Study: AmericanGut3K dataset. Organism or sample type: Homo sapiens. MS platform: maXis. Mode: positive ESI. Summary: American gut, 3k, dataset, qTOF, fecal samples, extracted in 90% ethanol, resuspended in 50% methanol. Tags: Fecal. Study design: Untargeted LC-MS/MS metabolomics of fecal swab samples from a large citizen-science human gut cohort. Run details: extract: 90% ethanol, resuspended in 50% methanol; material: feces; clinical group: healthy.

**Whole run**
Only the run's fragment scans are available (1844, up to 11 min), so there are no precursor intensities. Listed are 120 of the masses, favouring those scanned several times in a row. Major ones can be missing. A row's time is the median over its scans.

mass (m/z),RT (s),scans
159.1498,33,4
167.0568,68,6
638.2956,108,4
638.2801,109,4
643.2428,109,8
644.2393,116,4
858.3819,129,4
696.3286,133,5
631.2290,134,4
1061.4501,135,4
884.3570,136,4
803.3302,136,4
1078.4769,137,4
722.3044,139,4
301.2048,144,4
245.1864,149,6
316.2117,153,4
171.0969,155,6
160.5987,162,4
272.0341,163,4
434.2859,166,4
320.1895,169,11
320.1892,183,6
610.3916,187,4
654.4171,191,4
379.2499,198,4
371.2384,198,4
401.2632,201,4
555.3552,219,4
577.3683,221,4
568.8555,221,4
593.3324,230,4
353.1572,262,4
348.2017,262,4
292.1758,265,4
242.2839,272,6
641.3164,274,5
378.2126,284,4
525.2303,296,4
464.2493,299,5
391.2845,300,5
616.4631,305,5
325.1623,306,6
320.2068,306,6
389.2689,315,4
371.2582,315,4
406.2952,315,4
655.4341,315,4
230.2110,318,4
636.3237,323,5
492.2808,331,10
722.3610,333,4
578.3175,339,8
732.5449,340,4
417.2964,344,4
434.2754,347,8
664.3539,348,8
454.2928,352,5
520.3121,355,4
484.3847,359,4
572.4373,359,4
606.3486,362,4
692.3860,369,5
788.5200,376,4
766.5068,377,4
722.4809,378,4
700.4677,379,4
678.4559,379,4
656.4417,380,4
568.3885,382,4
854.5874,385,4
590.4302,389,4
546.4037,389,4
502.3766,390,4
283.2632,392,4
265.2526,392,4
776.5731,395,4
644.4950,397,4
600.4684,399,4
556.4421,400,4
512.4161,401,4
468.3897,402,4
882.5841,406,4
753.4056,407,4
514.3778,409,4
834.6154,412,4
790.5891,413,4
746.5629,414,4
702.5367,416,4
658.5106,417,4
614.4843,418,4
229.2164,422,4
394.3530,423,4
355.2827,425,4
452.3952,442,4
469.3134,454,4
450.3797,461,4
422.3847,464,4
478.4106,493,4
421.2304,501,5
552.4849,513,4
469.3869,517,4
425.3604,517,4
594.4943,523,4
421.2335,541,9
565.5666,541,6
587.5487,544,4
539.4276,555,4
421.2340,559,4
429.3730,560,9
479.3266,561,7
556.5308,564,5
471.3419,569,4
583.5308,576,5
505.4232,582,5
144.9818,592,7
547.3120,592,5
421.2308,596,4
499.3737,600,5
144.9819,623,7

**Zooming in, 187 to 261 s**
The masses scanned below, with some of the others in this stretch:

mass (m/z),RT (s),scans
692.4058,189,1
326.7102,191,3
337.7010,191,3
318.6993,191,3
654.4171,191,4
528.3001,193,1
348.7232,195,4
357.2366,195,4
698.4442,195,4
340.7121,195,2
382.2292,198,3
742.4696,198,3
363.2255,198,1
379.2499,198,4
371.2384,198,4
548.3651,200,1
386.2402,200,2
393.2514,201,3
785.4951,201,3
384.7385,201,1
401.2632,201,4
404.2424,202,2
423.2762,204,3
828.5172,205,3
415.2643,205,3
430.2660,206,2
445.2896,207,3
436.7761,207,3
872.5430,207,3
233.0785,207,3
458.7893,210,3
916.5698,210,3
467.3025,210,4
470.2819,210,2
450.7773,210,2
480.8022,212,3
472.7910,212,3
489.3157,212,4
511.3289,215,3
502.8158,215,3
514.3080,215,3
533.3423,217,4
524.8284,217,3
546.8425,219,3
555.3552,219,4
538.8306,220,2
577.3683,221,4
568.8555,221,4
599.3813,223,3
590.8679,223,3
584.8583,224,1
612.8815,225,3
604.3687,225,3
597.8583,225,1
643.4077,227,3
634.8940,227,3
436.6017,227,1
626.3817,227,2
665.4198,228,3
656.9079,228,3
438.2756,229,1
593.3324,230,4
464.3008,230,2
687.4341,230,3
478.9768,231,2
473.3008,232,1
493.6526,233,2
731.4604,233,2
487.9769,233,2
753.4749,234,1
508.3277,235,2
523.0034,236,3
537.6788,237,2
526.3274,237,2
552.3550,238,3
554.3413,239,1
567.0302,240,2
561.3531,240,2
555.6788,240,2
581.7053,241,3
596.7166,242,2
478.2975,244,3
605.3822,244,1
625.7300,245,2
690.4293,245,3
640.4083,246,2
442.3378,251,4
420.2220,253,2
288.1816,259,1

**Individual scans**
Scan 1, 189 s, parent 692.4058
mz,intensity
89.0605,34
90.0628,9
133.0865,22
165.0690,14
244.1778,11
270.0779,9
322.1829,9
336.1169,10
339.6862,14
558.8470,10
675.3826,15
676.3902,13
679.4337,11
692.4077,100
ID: Ion formula C30H62NO16+; adduct and structure open. This scan alone may not settle the call.

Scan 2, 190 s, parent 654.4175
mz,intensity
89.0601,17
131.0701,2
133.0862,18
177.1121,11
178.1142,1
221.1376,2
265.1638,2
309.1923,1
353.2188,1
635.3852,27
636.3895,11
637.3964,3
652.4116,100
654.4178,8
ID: [M+NH4]+ of C28H58O15, probably HO-PEG14-OH, OCCOCCOCCOCCOCCOCCOCCOCCOCCOCCOCCOCCOCCOCCO. Class: Organooxygen compounds. The selected precursor is its M+2 isotope peak.

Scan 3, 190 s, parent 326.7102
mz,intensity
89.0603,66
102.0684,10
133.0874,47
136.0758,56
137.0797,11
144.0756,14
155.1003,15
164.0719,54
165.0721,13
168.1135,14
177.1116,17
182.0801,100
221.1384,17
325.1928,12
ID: Fragments with one fitting formula: 89.0603 C4H9O2+.

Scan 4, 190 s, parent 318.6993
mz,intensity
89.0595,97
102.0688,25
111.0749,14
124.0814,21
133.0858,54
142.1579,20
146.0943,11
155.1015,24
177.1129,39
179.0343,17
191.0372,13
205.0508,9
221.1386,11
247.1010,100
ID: Fragments with one fitting formula: 89.0595 C4H9O2+.

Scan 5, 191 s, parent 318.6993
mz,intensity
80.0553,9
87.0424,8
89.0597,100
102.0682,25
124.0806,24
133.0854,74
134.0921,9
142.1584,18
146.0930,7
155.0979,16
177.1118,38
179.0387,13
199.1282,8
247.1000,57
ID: Fragments with one fitting formula: 89.0597 C4H9O2+.

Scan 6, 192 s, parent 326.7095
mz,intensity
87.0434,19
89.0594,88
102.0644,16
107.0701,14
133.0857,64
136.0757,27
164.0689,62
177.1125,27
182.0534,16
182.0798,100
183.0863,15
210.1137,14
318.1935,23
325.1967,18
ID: Fragments with one fitting formula: 107.0701 C4H11O3+, 89.0594 C4H9O2+, 87.0434 C4H7O2+.

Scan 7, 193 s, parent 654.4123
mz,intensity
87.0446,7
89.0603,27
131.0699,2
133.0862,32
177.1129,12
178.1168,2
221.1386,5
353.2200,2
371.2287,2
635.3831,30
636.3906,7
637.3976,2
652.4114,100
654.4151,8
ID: Fragments with one fitting formula: 89.0603 C4H9O2+, 87.0446 C4H7O2+.

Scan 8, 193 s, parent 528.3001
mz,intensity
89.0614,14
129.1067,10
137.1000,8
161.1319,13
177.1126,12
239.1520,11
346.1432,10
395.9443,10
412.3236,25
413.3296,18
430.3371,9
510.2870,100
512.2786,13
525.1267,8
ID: Ion formula probably C27H46NO7S+.
Assigned peaks:
  512.2786 C27H44O7S+•
  510.2870 C27H44NO6S+ (loss of H2O)
  412.3236 C24H46NO2S+
  239.1520 C13H21NO3+•
  161.1319 C12H17+

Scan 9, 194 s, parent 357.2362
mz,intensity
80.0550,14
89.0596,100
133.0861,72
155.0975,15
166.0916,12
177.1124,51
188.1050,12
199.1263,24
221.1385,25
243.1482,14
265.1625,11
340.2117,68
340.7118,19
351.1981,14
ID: Ranked ion formulas (unconfirmed): C18H33N2O5+, score 0.65. If right, neutral C18H32N2O5, [M+H]+. Under C18H33N2O5+: assigned product ions: 340.2117 C18H30NO5+, 243.1482 C15H19N2O+.

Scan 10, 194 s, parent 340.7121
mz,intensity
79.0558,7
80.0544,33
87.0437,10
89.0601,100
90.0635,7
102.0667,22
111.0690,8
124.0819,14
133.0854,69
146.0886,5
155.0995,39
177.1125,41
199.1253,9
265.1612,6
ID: Fragments with one fitting formula: 89.0601 C4H9O2+, 87.0437 C4H7O2+.

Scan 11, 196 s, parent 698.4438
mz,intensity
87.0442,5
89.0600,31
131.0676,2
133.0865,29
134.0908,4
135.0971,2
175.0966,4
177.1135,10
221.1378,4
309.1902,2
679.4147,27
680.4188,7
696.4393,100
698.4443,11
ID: Fragments with one fitting formula: 89.0600 C4H9O2+, 87.0442 C4H7O2+.

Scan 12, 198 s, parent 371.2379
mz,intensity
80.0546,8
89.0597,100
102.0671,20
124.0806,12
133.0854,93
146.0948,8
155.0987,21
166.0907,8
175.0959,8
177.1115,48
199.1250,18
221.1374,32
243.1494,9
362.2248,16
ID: Fragments with one fitting formula: 89.0597 C4H9O2+.

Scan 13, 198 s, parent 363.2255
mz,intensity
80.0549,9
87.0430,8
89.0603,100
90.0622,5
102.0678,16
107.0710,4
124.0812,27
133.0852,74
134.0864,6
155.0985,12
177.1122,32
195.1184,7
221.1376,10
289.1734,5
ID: Fragments with one fitting formula: 89.0603 C4H9O2+, 87.0430 C4H7O2+.

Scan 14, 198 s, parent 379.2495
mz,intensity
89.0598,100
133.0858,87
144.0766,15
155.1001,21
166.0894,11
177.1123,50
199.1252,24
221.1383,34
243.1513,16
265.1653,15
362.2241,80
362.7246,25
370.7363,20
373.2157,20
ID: Ion formula probably C22H35O5+. This scan alone may not settle the call.

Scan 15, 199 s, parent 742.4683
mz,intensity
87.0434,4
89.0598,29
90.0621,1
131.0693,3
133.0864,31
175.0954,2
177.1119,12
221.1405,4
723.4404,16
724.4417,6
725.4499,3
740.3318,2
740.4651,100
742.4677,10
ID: Fragments with one fitting formula: 89.0598 C4H9O2+.

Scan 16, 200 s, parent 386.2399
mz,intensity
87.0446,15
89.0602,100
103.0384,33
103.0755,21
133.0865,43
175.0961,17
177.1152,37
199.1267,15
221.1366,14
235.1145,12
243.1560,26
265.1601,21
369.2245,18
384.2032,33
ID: Fragments with one fitting formula: 103.0755 C5H11O2+, 103.0384 C4H7O3+, 89.0602 C4H9O2+, 87.0446 C4H7O2+.

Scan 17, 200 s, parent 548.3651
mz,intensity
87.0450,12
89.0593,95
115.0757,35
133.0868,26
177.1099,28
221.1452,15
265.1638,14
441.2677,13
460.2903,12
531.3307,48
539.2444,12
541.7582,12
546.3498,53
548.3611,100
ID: Ion formula probably C24H54NO12+. The call may need more than this one scan.

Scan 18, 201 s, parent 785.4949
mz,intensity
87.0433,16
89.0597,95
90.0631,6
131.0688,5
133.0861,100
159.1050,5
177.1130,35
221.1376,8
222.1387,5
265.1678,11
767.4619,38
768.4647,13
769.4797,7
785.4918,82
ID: [M+NH4]+ of C34H70O18, probably HO-PEG17-OH, OCCOCCOCCOCCOCCOCCOCCOCCOCCOCCOCCOCCOCCOCCOCCOCCOCCO. The selected precursor is its M+1 isotope peak.

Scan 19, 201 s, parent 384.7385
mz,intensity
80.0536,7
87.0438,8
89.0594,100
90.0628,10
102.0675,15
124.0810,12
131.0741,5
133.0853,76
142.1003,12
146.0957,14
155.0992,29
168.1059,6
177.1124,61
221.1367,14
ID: Fragments with one fitting formula: 146.0957 C10H12N+, 89.0594 C4H9O2+, 87.0438 C4H7O2+.

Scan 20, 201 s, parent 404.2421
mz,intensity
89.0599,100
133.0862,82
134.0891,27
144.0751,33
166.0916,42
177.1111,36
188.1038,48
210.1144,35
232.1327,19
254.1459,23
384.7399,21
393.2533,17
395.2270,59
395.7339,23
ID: Fragments with one fitting formula: 89.0599 C4H9O2+.

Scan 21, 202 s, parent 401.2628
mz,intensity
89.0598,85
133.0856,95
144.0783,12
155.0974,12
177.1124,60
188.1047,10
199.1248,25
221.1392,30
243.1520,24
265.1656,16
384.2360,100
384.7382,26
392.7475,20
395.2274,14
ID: Precursor loses NH3 to 384.2360. Fragments with one fitting formula: 89.0598 C4H9O2+.

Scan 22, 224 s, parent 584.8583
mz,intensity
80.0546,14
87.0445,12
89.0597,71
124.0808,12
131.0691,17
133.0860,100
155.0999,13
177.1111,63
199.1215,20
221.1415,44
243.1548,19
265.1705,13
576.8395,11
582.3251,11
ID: Fragments with one fitting formula: 89.0597 C4H9O2+, 87.0445 C4H7O2+.

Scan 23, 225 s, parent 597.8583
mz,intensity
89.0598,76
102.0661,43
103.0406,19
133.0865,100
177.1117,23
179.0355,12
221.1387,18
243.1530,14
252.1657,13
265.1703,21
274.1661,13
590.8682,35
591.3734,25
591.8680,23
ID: Fragments with one fitting formula: 89.0598 C4H9O2+.

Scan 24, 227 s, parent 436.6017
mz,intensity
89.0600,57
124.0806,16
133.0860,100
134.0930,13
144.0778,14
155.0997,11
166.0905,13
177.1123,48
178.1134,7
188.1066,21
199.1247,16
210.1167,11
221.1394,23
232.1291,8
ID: Fragments with one fitting formula: 89.0600 C4H9O2+.

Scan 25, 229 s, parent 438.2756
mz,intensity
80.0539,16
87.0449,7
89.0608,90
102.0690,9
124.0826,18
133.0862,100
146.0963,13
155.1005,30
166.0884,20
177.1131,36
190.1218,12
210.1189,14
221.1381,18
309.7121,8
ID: Fragments with one fitting formula: 146.0963 C10H12N+, 87.0449 C4H7O2+.

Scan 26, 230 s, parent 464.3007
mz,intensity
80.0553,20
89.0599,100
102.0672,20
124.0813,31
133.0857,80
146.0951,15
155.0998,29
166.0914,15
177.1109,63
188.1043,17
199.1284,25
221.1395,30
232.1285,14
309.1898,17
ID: Ion C26H42NO6+, likely [M+H]+ of C26H41NO6; structure open. This scan alone may not settle the call.
Assigned peaks:
  146.0951 C10H12N+
Chance of each structure for C26H41NO6 [M+H]+:
  CC(CCC(=O)NCC(=O)O)C1CCC2C3C(O)CC4CC(O)CCC4(C)C3CC(=O)C12C (in silico) 14%
  other 86%

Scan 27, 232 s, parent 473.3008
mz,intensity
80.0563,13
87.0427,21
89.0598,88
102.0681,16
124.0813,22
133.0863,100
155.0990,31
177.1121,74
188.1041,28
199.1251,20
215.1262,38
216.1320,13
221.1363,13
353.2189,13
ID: Fragments with one fitting formula: 89.0598 C4H9O2+.

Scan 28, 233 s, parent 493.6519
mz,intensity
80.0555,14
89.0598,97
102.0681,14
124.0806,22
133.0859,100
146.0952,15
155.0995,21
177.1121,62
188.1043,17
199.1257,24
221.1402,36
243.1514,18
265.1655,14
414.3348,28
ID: Fragments with one fitting formula: 89.0598 C4H9O2+.

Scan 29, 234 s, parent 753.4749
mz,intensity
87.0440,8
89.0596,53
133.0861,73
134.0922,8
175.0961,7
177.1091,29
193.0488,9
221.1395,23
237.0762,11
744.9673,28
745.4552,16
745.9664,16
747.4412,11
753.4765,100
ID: Fragments with one fitting formula: 89.0596 C4H9O2+, 87.0440 C4H7O2+.

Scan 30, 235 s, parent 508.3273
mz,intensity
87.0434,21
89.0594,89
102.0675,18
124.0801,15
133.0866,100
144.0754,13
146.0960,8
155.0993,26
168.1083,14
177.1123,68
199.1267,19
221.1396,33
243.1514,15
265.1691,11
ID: Fragments with one fitting formula: 146.0960 C10H12N+, 89.0594 C4H9O2+, 87.0434 C4H7O2+.

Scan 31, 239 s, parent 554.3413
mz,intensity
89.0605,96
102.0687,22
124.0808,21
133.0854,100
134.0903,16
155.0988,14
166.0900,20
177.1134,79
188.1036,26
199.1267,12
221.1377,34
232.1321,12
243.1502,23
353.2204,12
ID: Fragments with one fitting formula: 89.0605 C4H9O2+.

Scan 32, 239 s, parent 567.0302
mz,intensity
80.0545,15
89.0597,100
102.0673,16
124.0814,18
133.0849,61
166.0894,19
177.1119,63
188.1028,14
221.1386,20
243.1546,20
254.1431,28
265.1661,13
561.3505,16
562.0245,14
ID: Fragments with one fitting formula: 89.0597 C4H9O2+.

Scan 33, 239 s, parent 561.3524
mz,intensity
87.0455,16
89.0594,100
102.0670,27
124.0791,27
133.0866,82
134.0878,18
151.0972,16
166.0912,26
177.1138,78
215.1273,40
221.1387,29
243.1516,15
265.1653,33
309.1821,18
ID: Fragments with one fitting formula: 89.0594 C4H9O2+.

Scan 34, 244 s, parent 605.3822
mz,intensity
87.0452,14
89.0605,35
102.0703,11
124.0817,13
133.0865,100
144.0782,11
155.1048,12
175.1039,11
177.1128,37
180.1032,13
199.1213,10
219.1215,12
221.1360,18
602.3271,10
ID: Ion formula C38H53O6+; adduct and structure open. This scan alone may not settle the call.
Assigned peaks:
  219.1215 C10H19O5+

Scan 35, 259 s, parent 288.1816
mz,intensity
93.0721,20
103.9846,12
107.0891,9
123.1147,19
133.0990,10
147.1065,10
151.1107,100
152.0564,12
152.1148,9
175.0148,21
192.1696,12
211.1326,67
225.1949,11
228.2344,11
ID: Ion formula probably C14H26NO5+.
Assigned peaks:
  211.1326 C12H19O3+ (loss of C2H7NO2)
  151.1107 C10H15O+
Chance of each structure for C14H22O5 [M+NH4]+:
  CC(=O)OC1CC2CC(OC2(C)C)C1(C)OC(C)=O 6%
  CC(=O)OC1CCC2(C)C(O)CCC2C1OC(C)=O 5%
  CC(=O)OC1CCC2(C)OC(=O)CCC2OC1(C)C 3%
  other 86%

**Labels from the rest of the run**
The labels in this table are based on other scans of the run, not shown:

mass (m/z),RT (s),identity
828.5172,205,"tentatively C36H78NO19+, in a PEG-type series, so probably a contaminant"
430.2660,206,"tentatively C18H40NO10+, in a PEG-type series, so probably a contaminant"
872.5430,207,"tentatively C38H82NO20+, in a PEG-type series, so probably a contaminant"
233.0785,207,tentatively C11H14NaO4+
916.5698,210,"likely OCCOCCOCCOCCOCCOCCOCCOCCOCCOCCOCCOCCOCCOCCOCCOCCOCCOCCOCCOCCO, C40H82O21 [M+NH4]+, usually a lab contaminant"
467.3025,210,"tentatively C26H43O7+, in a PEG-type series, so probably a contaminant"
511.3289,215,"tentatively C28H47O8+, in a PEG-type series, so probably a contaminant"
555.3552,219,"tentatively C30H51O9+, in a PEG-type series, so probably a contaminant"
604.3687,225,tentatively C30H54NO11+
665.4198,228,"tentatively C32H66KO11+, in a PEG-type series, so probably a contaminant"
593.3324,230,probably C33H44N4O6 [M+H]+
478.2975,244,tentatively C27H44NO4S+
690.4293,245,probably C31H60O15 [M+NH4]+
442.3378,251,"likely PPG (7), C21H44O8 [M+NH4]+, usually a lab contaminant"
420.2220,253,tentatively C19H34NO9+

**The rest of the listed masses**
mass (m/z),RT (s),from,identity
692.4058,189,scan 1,probably C30H62NO16+
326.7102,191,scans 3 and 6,unknown
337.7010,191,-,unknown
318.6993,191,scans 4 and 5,unknown
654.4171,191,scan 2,"perhaps an isotope peak of C28H62NO15+, in a PEG-type series, so probably a contaminant"
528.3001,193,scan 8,tentatively C27H46NO7S+
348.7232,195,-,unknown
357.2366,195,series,"probably a PEG-type polymer or detergent, in a series with steps of C2H4O"
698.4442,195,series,"probably a PEG-type polymer or detergent, in a series with steps of C2H4O"
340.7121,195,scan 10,unknown
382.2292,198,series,"probably a PEG-type polymer or detergent, in a series with steps of C2H4O"
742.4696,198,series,"probably a PEG-type polymer or detergent, in a series with steps of C2H4O"
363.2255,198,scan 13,unknown
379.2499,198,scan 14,"tentatively C22H35O5+, in a PEG-type series, so probably a contaminant"
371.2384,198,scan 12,unknown
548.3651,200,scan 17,tentatively C24H54NO12+
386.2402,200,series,"probably a PEG-type polymer or detergent, in a series with steps of C2H4O"
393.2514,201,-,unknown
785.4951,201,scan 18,perhaps an isotope peak of C34H74NO18+
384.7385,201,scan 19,unknown
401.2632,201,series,"probably a PEG-type polymer or detergent, in a series with steps of C2H4O"
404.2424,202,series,"probably a PEG-type polymer or detergent, in a series with steps of C2H4O"
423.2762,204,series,"probably a PEG-type polymer or detergent, in a series with steps of C2H4O"
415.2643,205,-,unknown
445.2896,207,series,"probably a PEG-type polymer or detergent, in a series with steps of C2H4O"
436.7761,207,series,"probably a PEG-type polymer or detergent, in a series with steps of C2H4O"
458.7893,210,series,"probably a PEG-type polymer or detergent, in a series with steps of C2H4O"
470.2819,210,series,"probably a PEG-type polymer or detergent, in a series with steps of C2H4O"
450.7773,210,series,"probably a PEG-type polymer or detergent, in a series with steps of C2H4O"
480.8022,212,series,"probably a PEG-type polymer or detergent, in a series with steps of C2H4O"
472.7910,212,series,"probably a PEG-type polymer or detergent, in a series with steps of C2H4O"
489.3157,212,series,"probably a PEG-type polymer or detergent, in a series with steps of C2H4O"
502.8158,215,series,"probably a PEG-type polymer or detergent, in a series with steps of C2H4O"
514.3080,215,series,"probably a PEG-type polymer or detergent, in a series with steps of C2H4O"
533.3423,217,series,"probably a PEG-type polymer or detergent, in a series with steps of C2H4O"
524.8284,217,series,"probably a PEG-type polymer or detergent, in a series with steps of C2H4O"
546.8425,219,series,"probably a PEG-type polymer or detergent, in a series with steps of C2H4O"
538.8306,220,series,"probably a PEG-type polymer or detergent, in a series with steps of C2H4O"
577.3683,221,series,"probably a PEG-type polymer or detergent, in a series with steps of C2H4O"
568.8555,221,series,"probably a PEG-type polymer or detergent, in a series with steps of C2H4O"
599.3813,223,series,"probably a PEG-type polymer or detergent, in a series with steps of C2H4O"
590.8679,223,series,"probably a PEG-type polymer or detergent, in a series with steps of C2H4O"
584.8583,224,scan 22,unknown
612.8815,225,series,"probably a PEG-type polymer or detergent, in a series with steps of C2H4O"
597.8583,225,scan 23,unknown
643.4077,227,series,"probably a PEG-type polymer or detergent, in a series with steps of C2H4O"
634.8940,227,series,"probably a PEG-type polymer or detergent, in a series with steps of C2H4O"
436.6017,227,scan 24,unknown
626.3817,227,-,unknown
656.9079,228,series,"probably a PEG-type polymer or detergent, in a series with steps of C2H4O"
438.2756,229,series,"probably a PEG-type polymer or detergent, in a series with steps of C2H4O"
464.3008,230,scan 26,"probably C26H41NO6 [M+H]+, in a PEG-type series, so probably a contaminant"
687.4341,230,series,"probably a PEG-type polymer or detergent, in a series with steps of C2H4O"
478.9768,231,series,"probably a PEG-type polymer or detergent, in a series with steps of C2H4O"
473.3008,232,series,"probably a PEG-type polymer or detergent, in a series with steps of C2H4O"
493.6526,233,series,"probably a PEG-type polymer or detergent, in a series with steps of C2H4O"
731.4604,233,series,"probably a PEG-type polymer or detergent, in a series with steps of C2H4O"
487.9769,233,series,"probably a PEG-type polymer or detergent, in a series with steps of C2H4O"
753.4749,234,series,"probably a PEG-type polymer or detergent, in a series with steps of C2H4O"
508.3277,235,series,"probably a PEG-type polymer or detergent, in a series with steps of C2H4O"
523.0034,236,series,"probably a PEG-type polymer or detergent, in a series with steps of C2H4O"
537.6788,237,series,"probably a PEG-type polymer or detergent, in a series with steps of C2H4O"
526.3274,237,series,"probably a PEG-type polymer or detergent, in a series with steps of C2H4O"
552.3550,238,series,"probably a PEG-type polymer or detergent, in a series with steps of C2H4O"
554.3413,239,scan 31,unknown
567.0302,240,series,"probably a PEG-type polymer or detergent, in a series with steps of C2H4O"
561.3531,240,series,"probably a PEG-type polymer or detergent, in a series with steps of C2H4O"
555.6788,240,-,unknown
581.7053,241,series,"probably a PEG-type polymer or detergent, in a series with steps of C2H4O"
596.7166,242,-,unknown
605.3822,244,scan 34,"probably C38H53O6+, in a PEG-type series, so probably a contaminant"
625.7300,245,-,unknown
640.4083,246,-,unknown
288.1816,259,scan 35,tentatively C14H26NO5+